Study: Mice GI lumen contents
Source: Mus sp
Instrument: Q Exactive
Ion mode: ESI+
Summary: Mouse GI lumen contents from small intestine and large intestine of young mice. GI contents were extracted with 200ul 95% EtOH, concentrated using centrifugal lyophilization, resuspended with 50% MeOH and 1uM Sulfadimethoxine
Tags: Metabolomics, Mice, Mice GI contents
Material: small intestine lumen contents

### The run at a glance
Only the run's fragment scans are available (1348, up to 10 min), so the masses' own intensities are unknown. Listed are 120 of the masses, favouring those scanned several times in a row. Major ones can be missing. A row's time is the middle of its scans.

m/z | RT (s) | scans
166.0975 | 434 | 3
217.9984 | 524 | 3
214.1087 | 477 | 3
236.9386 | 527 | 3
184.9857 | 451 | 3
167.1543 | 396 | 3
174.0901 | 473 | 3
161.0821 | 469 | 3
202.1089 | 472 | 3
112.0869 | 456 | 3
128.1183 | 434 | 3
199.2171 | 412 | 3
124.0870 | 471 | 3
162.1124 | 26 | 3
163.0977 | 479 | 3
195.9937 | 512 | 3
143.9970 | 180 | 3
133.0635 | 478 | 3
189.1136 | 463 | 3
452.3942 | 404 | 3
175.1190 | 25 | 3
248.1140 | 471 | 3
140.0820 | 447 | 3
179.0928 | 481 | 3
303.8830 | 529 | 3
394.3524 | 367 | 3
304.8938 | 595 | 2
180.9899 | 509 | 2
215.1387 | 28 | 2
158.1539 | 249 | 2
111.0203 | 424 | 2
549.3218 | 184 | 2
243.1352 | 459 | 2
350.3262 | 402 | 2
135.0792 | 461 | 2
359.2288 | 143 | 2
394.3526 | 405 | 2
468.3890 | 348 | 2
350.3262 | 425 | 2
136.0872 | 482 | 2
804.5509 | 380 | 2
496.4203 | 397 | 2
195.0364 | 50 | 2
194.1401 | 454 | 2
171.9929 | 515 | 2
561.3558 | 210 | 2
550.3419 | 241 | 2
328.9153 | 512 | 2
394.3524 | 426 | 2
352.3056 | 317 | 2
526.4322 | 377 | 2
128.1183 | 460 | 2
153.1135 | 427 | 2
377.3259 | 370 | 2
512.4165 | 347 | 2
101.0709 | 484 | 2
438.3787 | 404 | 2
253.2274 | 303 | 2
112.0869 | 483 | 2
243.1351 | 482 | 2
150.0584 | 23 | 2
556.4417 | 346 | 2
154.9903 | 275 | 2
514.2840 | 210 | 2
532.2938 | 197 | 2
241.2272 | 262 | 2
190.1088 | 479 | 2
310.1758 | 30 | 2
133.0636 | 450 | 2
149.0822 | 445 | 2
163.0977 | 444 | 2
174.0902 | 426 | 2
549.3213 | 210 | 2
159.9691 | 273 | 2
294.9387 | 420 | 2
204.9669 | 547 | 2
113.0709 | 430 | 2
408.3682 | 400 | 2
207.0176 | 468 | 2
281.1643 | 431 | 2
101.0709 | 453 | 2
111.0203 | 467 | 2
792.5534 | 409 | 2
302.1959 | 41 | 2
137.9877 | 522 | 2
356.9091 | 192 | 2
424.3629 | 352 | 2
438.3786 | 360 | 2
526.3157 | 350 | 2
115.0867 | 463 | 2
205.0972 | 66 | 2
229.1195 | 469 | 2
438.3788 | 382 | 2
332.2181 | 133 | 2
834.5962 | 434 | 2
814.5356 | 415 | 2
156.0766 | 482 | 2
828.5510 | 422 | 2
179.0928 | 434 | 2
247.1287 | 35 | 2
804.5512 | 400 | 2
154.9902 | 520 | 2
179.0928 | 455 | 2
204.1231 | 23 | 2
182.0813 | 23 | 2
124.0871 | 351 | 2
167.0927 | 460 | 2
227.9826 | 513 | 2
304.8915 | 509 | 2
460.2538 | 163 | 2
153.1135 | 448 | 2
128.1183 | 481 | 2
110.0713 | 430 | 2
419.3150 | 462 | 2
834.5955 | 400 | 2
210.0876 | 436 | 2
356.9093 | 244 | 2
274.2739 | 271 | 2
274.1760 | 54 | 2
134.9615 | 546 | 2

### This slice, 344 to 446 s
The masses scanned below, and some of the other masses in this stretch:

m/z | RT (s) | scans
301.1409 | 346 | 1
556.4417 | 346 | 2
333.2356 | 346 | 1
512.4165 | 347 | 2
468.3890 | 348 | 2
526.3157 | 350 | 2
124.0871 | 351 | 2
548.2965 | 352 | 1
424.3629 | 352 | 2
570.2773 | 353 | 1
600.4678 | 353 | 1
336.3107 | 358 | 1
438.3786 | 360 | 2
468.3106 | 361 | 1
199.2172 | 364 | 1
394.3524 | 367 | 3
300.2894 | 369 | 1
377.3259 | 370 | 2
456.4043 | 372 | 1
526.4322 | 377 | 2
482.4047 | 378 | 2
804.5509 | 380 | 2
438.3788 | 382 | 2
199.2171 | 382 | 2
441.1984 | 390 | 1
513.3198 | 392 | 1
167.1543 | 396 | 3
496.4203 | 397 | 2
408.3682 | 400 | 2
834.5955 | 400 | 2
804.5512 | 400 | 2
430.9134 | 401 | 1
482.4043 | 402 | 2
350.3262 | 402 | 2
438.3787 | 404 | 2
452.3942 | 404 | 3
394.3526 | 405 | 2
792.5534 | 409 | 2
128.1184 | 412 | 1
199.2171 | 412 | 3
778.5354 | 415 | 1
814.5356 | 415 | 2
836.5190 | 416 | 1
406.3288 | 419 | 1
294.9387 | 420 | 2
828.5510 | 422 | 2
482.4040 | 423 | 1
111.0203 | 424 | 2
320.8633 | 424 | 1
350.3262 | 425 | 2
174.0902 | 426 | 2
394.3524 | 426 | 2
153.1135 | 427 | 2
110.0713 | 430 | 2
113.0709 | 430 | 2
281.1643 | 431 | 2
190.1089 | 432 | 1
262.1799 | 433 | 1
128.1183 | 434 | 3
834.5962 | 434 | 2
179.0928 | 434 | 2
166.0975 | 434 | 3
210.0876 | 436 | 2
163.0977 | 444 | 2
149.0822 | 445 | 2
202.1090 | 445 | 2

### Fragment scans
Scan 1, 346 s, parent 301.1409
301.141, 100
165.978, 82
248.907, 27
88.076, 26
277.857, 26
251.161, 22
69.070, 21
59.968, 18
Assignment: Ion formula C16H22NaO4+; adduct and structure open. Another ion of the same compound would help confirm this.

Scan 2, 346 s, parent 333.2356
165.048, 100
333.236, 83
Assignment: Ion formula probably C20H33N2S+.
Peak formulas, by exact mass:
m/z 333.236 C20H33N2S+ (precursor)
m/z 165.048 C8H9N2S+

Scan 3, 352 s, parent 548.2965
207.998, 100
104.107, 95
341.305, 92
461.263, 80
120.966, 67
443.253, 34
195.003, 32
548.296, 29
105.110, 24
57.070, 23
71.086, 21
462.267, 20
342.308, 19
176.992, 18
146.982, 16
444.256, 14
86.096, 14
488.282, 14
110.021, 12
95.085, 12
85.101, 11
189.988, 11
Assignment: Tentatively the lipid LPS 18:0 (C24H48NO9P, [M+Na]+).
Peak formulas, by exact mass:
m/z 548.296 C24H48NNaO9P+ (precursor)
m/z 461.263 C21H43NaO7P+ (C3H5NO2 lost)
m/z 443.253 C21H41NaO6P+
m/z 341.305 C21H41O3+
m/z 207.998 C3H8NNaO6P+
m/z 195.003 C3H9NaO6P+
m/z 189.988 C3H6NNaO5P+
m/z 176.992 C3H7NaO5P+
m/z 146.982 C2H5NaO4P+
m/z 110.021 C3H5NNaO2+
m/z 104.107 C5H14NO+
m/z 95.085 C7H11+
m/z 86.096 C5H12N+
m/z 85.101 C6H13+
m/z 71.086 C5H11+
m/z 57.070 C4H9+

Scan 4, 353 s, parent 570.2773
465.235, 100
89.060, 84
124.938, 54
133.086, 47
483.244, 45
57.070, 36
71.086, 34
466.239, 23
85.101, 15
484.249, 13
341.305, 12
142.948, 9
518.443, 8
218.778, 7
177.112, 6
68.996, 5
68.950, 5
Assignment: Elutes with scan 3, and the two masses fit one molecule, C24H48NO9P, as [M+Na]+ there and [M+2Na-H]+ here. Without that clue: Fragments with one fitting formula: 133.086 C6H13O3+, 89.060 C4H9O2+, 85.101 C6H13+, 71.086 C5H11+, 57.070 C4H9+. Often a marker: 133.086 (polyethylene glycol unit), 89.060 (polyethylene glycol unit); isomers are possible. No confident formula. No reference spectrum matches.

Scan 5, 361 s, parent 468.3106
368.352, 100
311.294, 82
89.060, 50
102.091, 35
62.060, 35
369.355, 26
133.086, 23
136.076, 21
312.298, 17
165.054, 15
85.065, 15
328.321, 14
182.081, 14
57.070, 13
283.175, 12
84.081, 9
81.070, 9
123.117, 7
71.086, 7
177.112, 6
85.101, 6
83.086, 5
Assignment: Fragments with one fitting formula: 136.076 C8H10NO+, 133.086 C6H13O3+, 123.117 C9H15+, 102.091 C5H12NO+, 89.060 C4H9O2+, 85.101 C6H13+, 85.065 C5H9O+, 84.081 C5H10N+, 81.070 C6H9+, 71.086 C5H11+, 62.060 C2H8NO+, 57.070 C4H9+. Often a marker: 136.076 (tyrosine immonium), 133.086 (polyethylene glycol unit), 89.060 (polyethylene glycol unit); isomers are possible. No confident formula. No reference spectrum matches.

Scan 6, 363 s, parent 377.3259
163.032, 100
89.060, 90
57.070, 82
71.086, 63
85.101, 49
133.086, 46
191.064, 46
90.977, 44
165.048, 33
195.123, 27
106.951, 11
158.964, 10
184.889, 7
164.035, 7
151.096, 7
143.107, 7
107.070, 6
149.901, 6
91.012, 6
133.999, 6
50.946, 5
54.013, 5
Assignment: C21H45O5+; most likely C21H44O5 as [M+H]+. No structure assigned. Class: Organooxygen compounds.
Peak formulas, by exact mass:
m/z 195.123 C8H19O5+
m/z 151.096 C6H15O4+
m/z 143.107 C8H15O2+
m/z 107.070 C4H11O3+
m/z 85.101 C6H13+
m/z 71.086 C5H11+
m/z 57.070 C4H9+

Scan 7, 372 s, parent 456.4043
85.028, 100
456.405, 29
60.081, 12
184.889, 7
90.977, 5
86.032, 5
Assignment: Ion formula C27H54NO4+; adduct and structure open. Class: Fatty Acyls. This scan alone may not settle the call.
Peak formulas, by exact mass:
m/z 456.405 C27H54NO4+ (precursor)
m/z 85.028 C4H5O2+
m/z 60.081 C3H10N+

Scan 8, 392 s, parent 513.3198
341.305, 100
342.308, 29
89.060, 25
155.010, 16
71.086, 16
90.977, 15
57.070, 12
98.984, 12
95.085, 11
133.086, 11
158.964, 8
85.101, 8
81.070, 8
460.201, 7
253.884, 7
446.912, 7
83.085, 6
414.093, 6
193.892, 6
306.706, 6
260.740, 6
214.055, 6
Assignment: Tentatively the lipid LPG 18:0 (C24H49O9P, [M+H]+).
Peak formulas, by exact mass:
m/z 341.305 C21H41O3+
m/z 155.010 C3H8O5P+
m/z 133.086 C6H13O3+
m/z 98.984 H4O4P+
m/z 95.085 C7H11+
m/z 89.060 C4H9O2+
m/z 85.101 C6H13+
m/z 83.085 C6H11+
m/z 81.070 C6H9+
m/z 71.086 C5H11+
m/z 57.070 C4H9+

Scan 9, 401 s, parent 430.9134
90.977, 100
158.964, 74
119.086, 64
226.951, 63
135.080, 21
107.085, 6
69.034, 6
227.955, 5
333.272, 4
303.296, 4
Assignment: Likely salt cluster ion.

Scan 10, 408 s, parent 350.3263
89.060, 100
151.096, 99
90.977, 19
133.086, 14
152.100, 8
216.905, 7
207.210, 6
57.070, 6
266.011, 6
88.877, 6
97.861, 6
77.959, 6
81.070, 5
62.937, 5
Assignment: C19H44NO4+; most likely C19H40O4 as [M+NH4]+. No structure assigned. Class: Organooxygen compounds.
Structure candidates for C19H40O4 [M+NH4]+, most likely first:
2-[2-(2-tridecoxyethoxy)ethoxy]ethanol, CCCCCCCCCCCCCOCCOCCOCCO: 0.50
2-[2-(2-tridecan-2-yloxyethoxy)ethoxy]ethanol, CCCCCCCCCCCC(C)OCCOCCOCCO: 0.09
not listed: 0.41
Peak formulas, by exact mass:
m/z 151.096 C6H15O4+
m/z 81.070 C6H9+
m/z 57.070 C4H9+

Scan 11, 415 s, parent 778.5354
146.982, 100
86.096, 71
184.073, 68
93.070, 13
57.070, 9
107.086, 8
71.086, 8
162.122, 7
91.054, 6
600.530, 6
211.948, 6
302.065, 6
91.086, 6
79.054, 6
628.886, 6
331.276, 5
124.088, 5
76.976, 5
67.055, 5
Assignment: Ion formula probably C42H78NNaO8P+. Class: Glycerophospholipids.
Peak formulas, by exact mass:
m/z 146.982 C2H5NaO4P+
m/z 107.086 C8H11+
m/z 93.070 C7H9+
m/z 91.054 C7H7+
m/z 86.096 C5H12N+
m/z 79.054 C6H7+
m/z 71.086 C5H11+
m/z 67.055 C5H7+
m/z 57.070 C4H9+

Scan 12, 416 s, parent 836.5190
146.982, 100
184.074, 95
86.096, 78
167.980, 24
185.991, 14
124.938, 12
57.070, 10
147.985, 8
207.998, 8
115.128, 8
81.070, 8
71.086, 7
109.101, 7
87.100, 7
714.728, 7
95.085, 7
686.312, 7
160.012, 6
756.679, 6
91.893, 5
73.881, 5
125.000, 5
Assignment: Fragments with one fitting formula: 109.101 C8H13+, 95.085 C7H11+, 86.096 C5H12N+, 81.070 C6H9+, 71.086 C5H11+, 57.070 C4H9+. No confident formula. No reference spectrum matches.

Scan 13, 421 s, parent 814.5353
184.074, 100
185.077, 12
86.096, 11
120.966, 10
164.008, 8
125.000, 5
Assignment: Ion formula C45H78NNaO8P+; adduct and structure open. Class: Glycerophospholipids. Another ion of the same compound would help confirm this.
Peak formulas, by exact mass:
m/z 164.008 C2H8NNaO4P+
m/z 86.096 C5H12N+

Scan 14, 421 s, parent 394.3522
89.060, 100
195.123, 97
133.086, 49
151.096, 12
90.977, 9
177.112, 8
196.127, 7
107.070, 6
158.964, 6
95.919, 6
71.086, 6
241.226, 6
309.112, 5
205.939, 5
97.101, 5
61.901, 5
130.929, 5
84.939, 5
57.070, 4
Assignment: C21H48NO5+; most likely C21H44O5 as [M+NH4]+. No structure assigned.
Structure candidates for C21H44O5 [M+NH4]+, most likely first:
2-[2-[2-(2-tridecoxyethoxy)ethoxy]ethoxy]ethanol, CCCCCCCCCCCCCOCCOCCOCCOCCO: 0.13
2-[2-[2-(2-tridecan-7-yloxyethoxy)ethoxy]ethoxy]ethanol, CCCCCCC(CCCCCC)OCCOCCOCCOCCO: 0.06
CCCCCCCCCCCC(C)OCCOCCOCCOCCO (in silico): 0.04
not listed: 0.77
Peak formulas, by exact mass:
m/z 195.123 C8H19O5+
m/z 151.096 C6H15O4+
m/z 107.070 C4H11O3+
m/z 97.101 C7H13+
m/z 71.086 C5H11+
m/z 57.070 C4H9+

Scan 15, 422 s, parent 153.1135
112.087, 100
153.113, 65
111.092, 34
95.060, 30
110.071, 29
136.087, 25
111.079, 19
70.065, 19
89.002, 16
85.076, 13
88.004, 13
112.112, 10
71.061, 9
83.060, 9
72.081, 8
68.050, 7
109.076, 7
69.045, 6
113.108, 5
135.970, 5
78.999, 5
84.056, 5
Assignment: Ion formula C7H13N4+; adduct and structure open.
Peak formulas, by exact mass:
m/z 153.113 C7H13N4+ (precursor)
m/z 136.087 C7H10N3+ (NH3 lost)
m/z 113.108 C6H13N2+ (CN2 lost)
m/z 112.087 C5H10N3+ (C2H3N lost)
m/z 111.092 C6H11N2+ (CH2N2 lost)
m/z 110.071 C5H8N3+ (C2H5N lost)
m/z 109.076 C6H9N2+ (CH4N2 lost)
m/z 95.060 C5H7N2+ (C2H6N2 lost)
m/z 85.076 C4H9N2+ (C3H4N2 lost)
m/z 84.056 C3H6N3+ (C4H7N lost)
m/z 83.060 C4H7N2+ (C3H6N2 lost)
m/z 72.081 C4H10N+ (C3H3N3 lost)
m/z 71.061 C3H7N2+ (C4H6N2 lost)
m/z 70.065 C4H8N+ (C3H5N3 lost)
m/z 69.045 C3H5N2+ (C4H8N2 lost)
m/z 68.050 C4H6N+ (C3H7N3 lost)

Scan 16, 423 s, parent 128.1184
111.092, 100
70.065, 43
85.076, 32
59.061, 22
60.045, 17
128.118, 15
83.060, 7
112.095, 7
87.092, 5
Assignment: Ion formula C6H14N3+; adduct and structure open.
Structure candidates for C6H13N3 [M+H]+, most likely first:
2-(2-methyl-4,5-dihydroimidazol-1-yl)ethanamine, CC1=NCCN1CCN: 0.10
not listed: 0.90
Peak formulas, by exact mass:
m/z 128.118 C6H14N3+ (precursor)
m/z 111.092 C6H11N2+ (NH3 lost)
m/z 87.092 C4H11N2+ (C2H3N lost)
m/z 85.076 C4H9N2+ (C2H5N lost)
m/z 83.060 C4H7N2+ (C2H7N lost)
m/z 70.065 C4H8N+ (C2H6N2 lost)
m/z 59.061 C2H7N2+ (C4H7N lost)

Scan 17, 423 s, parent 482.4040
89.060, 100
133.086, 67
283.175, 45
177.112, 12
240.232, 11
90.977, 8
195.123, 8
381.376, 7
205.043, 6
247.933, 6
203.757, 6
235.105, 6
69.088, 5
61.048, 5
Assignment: C25H56NO7+; most likely C25H52O7 as [M+NH4]+. No structure assigned.
Structure candidates for C25H52O7 [M+NH4]+, most likely first:
CCCCCCCCCCCCCOCCOCCOCCOCCOCCOCCO: 0.28
CCCCCCCCCCCC(C)OCCOCCOCCOCCOCCOCCO (in silico): 0.06
not listed: 0.66
Peak formulas, by exact mass:
m/z 283.175 C12H27O7+
m/z 240.232 C15H30NO+
m/z 195.123 C8H19O5+

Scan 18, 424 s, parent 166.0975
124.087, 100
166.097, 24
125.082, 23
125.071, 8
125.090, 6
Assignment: C8H12N3O+; most likely C8H11N3O as [M+H]+. No structure assigned.
Structure candidates for C8H11N3O [M+H]+, most likely first:
N-(2,5-dimethylpyrimidin-4-yl)acetamide, CC(=O)Nc1nc(C)ncc1C (in silico): 0.09
CC(=O)Nc1cnc(C)nc1C (in silico): 0.04
CC(=O)Nc1nc(C)cnc1C (in silico): 0.04
not listed: 0.83
Peak formulas, by exact mass:
m/z 166.097 C8H12N3O+ (precursor)
m/z 125.071 C6H9N2O+ (C2H3N lost)
m/z 124.087 C6H10N3+ (C2H2O lost)

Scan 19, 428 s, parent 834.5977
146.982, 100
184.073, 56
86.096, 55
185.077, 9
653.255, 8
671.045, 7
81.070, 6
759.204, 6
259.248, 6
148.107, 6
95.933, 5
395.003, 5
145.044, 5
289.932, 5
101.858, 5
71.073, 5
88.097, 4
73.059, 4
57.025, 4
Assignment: Ion formula probably C46H86NNaO8P+. Class: Glycerophospholipids.
Peak formulas, by exact mass:
m/z 146.982 C2H5NaO4P+
m/z 86.096 C5H12N+
m/z 81.070 C6H9+

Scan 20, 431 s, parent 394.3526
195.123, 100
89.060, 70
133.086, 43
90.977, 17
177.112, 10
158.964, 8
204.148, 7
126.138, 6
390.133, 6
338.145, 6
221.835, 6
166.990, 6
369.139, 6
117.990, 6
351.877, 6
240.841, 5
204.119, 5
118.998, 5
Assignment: C21H48NO5+; most likely C21H44O5 as [M+NH4]+. No structure assigned. Class: Organooxygen compounds.
Structure candidates for C21H44O5 [M+NH4]+, most likely first:
2-[2-[2-(2-tridecoxyethoxy)ethoxy]ethoxy]ethanol, CCCCCCCCCCCCCOCCOCCOCCOCCO: 0.13
2-[2-[2-(2-tridecan-7-yloxyethoxy)ethoxy]ethoxy]ethanol, CCCCCCC(CCCCCC)OCCOCCOCCOCCO: 0.06
CCCCCCCCCCCC(C)OCCOCCOCCOCCO (in silico): 0.04
not listed: 0.77
Peak formulas, by exact mass:
m/z 195.123 C8H19O5+

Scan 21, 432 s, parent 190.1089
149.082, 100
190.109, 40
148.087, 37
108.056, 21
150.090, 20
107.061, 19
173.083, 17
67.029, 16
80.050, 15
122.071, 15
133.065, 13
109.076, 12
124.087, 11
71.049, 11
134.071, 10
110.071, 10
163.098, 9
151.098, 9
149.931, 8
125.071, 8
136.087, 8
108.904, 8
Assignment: Ion formula C9H12N5+; adduct and structure open.
Peak formulas, by exact mass:
m/z 190.109 C9H12N5+ (precursor)
m/z 173.083 C9H9N4+ (NH3 lost)
m/z 163.098 C8H11N4+ (HCN lost)
m/z 151.098 C7H11N4+ (C2HN lost)
m/z 150.090 C7H10N4+•
m/z 149.082 C7H9N4+ (C2H3N lost)
m/z 148.087 C8H10N3+ (CH2N2 lost)
m/z 136.087 C7H10N3+ (C2H2N2 lost)
m/z 134.071 C7H8N3+ (C2H4N2 lost)
m/z 124.087 C6H10N3+ (C3H2N2 lost)
m/z 122.071 C6H8N3+ (C3H4N2 lost)
m/z 110.071 C5H8N3+ (C4H4N2 lost)
m/z 109.076 C6H9N2+ (C3H3N3 lost)
m/z 108.056 C5H6N3+ (C4H6N2 lost)
m/z 107.061 C6H7N2+ (C3H5N3 lost)
m/z 80.050 C5H6N+
m/z 67.029 C3H3N2+

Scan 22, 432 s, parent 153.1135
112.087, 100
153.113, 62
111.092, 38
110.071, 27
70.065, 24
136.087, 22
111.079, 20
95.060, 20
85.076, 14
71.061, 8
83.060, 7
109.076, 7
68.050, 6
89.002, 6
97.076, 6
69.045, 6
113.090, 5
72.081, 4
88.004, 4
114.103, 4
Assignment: Ion formula C7H13N4+; adduct and structure open.
Peak formulas, by exact mass:
m/z 153.113 C7H13N4+ (precursor)
m/z 136.087 C7H10N3+ (NH3 lost)
m/z 114.103 C5H12N3+ (C2HN lost)
m/z 112.087 C5H10N3+ (C2H3N lost)
m/z 111.092 C6H11N2+ (CH2N2 lost)
m/z 110.071 C5H8N3+ (C2H5N lost)
m/z 109.076 C6H9N2+ (CH4N2 lost)
m/z 97.076 C5H9N2+ (C2H4N2 lost)
m/z 95.060 C5H7N2+ (C2H6N2 lost)
m/z 85.076 C4H9N2+ (C3H4N2 lost)
m/z 83.060 C4H7N2+ (C3H6N2 lost)
m/z 72.081 C4H10N+ (C3H3N3 lost)
m/z 71.061 C3H7N2+ (C4H6N2 lost)
m/z 70.065 C4H8N+ (C3H5N3 lost)
m/z 69.045 C3H5N2+ (C4H8N2 lost)
m/z 68.050 C4H6N+ (C3H7N3 lost)

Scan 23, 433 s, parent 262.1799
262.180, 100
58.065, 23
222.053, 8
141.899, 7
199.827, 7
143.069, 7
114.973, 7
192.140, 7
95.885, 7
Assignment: Ion formula probably C16H24NO2+.

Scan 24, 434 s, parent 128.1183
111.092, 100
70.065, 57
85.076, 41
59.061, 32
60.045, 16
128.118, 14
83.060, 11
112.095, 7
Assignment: Ion formula C6H14N3+; adduct and structure open.
Structure candidates for C6H13N3 [M+H]+, most likely first:
2-(2-methyl-4,5-dihydroimidazol-1-yl)ethanamine, CC1=NCCN1CCN: 0.10
not listed: 0.90
Peak formulas, by exact mass:
m/z 128.118 C6H14N3+ (precursor)
m/z 111.092 C6H11N2+ (NH3 lost)
m/z 85.076 C4H9N2+ (C2H5N lost)
m/z 83.060 C4H7N2+ (C2H7N lost)
m/z 70.065 C4H8N+ (C2H6N2 lost)
m/z 59.061 C2H7N2+ (C4H7N lost)

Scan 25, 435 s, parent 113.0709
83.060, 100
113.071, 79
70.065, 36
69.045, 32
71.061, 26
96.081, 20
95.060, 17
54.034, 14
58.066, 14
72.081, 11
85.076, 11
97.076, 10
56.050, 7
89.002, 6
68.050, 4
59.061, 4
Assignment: Ion formula C5H9N2O+; adduct and structure open.
Peak formulas, by exact mass:
m/z 113.071 C5H9N2O+ (precursor)
m/z 95.060 C5H7N2+ (H2O lost)
m/z 85.076 C4H9N2+ (CO lost)
m/z 83.060 C4H7N2+ (CH2O lost)
m/z 71.061 C3H7N2+ (C2H2O lost)
m/z 70.065 C4H8N+ (HNCO lost)
m/z 69.045 C3H5N2+ (C2H4O lost)
m/z 68.050 C4H6N+ (CH3NO lost)
m/z 59.061 C2H7N2+ (C3H2O lost)
m/z 58.066 C3H8N+ (C2HNO lost)
m/z 56.050 C3H6N+ (C2H3NO lost)
m/z 54.034 C3H4N+ (C2H5NO lost)

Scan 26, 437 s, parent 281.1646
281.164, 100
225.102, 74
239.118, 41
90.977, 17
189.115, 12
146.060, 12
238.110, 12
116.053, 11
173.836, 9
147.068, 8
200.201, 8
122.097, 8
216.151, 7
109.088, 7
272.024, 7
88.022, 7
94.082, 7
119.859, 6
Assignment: C18H21N2O+; most likely C18H20N2O as [M+H]+. No structure assigned.
Peak formulas, by exact mass:
m/z 281.164 C18H21N2O+ (precursor)
m/z 239.118 C15H15N2O+ (C3H6 lost)
m/z 238.110 C15H14N2O+•
m/z 225.102 C14H13N2O+ (C4H8 lost)
m/z 189.115 C12H15NO+•
m/z 147.068 C9H9NO+•
m/z 146.060 C9H8NO+
m/z 122.097 C8H12N+

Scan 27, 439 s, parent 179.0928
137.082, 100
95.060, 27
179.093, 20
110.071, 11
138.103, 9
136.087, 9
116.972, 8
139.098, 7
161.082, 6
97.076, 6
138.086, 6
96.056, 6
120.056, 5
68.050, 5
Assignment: Ion formula C8H11N4O+; adduct and structure open.
Peak formulas, by exact mass:
m/z 179.093 C8H11N4O+ (precursor)
m/z 161.082 C8H9N4+ (H2O lost)
m/z 137.082 C6H9N4+ (C2H2O lost)
m/z 136.087 C7H10N3+ (HNCO lost)
m/z 120.056 C6H6N3+ (C2H5NO lost)
m/z 110.071 C5H8N3+ (C3H3NO lost)
m/z 97.076 C5H9N2+ (C3H2N2O lost)
m/z 96.056 C4H6N3+ (C4H5NO lost)
m/z 95.060 C5H7N2+ (C3H4N2O lost)
m/z 68.050 C4H6N+

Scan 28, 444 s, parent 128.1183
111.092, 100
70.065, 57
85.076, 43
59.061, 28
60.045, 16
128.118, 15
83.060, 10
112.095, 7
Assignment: Ion formula C6H14N3+; adduct and structure open.
Structure candidates for C6H13N3 [M+H]+, most likely first:
2-(2-methyl-4,5-dihydroimidazol-1-yl)ethanamine, CC1=NCCN1CCN: 0.10
not listed: 0.90
Peak formulas, by exact mass:
m/z 128.118 C6H14N3+ (precursor)
m/z 111.092 C6H11N2+ (NH3 lost)
m/z 85.076 C4H9N2+ (C2H5N lost)
m/z 83.060 C4H7N2+ (C2H7N lost)
m/z 70.065 C4H8N+ (C2H6N2 lost)
m/z 59.061 C2H7N2+ (C4H7N lost)

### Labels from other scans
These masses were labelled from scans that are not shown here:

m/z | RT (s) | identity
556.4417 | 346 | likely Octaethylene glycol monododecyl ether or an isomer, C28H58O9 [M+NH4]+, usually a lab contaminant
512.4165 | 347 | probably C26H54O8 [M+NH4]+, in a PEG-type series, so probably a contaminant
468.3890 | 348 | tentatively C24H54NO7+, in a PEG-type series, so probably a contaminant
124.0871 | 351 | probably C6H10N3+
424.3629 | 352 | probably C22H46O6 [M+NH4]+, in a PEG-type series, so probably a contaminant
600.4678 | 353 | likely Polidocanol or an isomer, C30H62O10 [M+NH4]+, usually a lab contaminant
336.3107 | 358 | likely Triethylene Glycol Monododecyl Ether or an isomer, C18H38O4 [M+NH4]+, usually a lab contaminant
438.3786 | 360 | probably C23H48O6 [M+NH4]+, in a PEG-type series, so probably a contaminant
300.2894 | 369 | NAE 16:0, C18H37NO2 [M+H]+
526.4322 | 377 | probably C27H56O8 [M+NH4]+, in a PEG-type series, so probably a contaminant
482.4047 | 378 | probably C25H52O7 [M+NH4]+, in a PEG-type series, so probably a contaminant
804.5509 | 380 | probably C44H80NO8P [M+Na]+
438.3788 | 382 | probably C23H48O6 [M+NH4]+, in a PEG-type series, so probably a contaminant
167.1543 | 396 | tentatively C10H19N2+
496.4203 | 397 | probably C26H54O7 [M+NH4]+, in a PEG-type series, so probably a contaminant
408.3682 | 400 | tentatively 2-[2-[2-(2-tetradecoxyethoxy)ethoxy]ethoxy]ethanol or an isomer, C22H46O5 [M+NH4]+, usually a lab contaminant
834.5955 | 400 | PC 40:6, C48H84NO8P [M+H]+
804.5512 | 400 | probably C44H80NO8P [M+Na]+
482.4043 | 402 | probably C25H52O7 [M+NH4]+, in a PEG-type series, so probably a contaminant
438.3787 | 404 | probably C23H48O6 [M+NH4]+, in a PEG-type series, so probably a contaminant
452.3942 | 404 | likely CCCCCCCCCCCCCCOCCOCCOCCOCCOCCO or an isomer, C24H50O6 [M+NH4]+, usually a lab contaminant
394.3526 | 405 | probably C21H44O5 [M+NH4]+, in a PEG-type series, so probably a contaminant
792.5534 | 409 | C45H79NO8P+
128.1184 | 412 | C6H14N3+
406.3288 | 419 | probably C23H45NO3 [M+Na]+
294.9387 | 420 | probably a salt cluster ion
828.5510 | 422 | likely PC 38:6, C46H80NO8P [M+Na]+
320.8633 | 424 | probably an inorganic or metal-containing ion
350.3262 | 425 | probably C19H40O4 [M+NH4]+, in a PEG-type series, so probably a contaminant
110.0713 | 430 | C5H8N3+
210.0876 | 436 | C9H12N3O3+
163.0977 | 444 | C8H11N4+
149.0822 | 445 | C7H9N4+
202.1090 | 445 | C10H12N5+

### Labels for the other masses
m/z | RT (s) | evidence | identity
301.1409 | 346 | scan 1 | probably C16H22NaO4+
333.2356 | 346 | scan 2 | tentatively C20H33N2S+
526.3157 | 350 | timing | probably [M+H]+ of the molecule that gives 548.2965 (tentatively LPS 18:0)
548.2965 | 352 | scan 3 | tentatively LPS 18:0, C24H48NO9P [M+Na]+
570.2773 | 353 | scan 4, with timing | probably [M+2Na-H]+ of the molecule that gives 548.2965 (tentatively LPS 18:0)
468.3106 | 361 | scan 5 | no label
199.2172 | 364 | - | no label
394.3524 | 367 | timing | probably [M+NH4]+ of the molecule that gives 377.3259 (C21H44O5)
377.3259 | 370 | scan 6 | probably C21H44O5 [M+H]+
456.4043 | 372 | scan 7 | probably C27H54NO4+
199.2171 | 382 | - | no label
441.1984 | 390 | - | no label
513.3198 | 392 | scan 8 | tentatively LPG 18:0, C24H49O9P [M+H]+
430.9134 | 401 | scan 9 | probably a salt cluster ion
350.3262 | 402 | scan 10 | probably C19H40O4 [M+NH4]+, in a PEG-type series, so probably a contaminant
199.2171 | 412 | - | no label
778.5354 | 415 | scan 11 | tentatively C42H78NNaO8P+
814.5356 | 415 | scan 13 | probably C45H78NNaO8P+
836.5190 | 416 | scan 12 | no label
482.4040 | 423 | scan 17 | probably C25H52O7 [M+NH4]+, in a PEG-type series, so probably a contaminant
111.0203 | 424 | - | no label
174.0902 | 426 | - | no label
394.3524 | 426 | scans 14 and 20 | probably C21H44O5 [M+NH4]+, in a PEG-type series, so probably a contaminant
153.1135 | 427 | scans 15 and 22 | C7H13N4+
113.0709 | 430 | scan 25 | C5H9N2O+
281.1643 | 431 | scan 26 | probably C18H20N2O [M+H]+
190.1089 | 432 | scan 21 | C9H12N5+
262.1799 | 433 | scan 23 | tentatively C16H24NO2+
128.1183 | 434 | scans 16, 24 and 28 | C6H14N3+
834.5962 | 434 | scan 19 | tentatively C46H86NNaO8P+
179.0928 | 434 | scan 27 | C8H11N4O+
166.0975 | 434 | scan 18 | probably C8H11N3O [M+H]+

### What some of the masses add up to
- At 352 s, 3 masses probably come from one molecule, tentatively LPS 18:0 (C24H48NO9P): 548.2965 [M+Na]+, 526.3157 [M+H]+ and 570.2773 [M+2Na-H]+.
- At 370 s, 2 masses probably come from one molecule, C21H44O5: 377.3259 [M+H]+ and 394.3524 [M+NH4]+.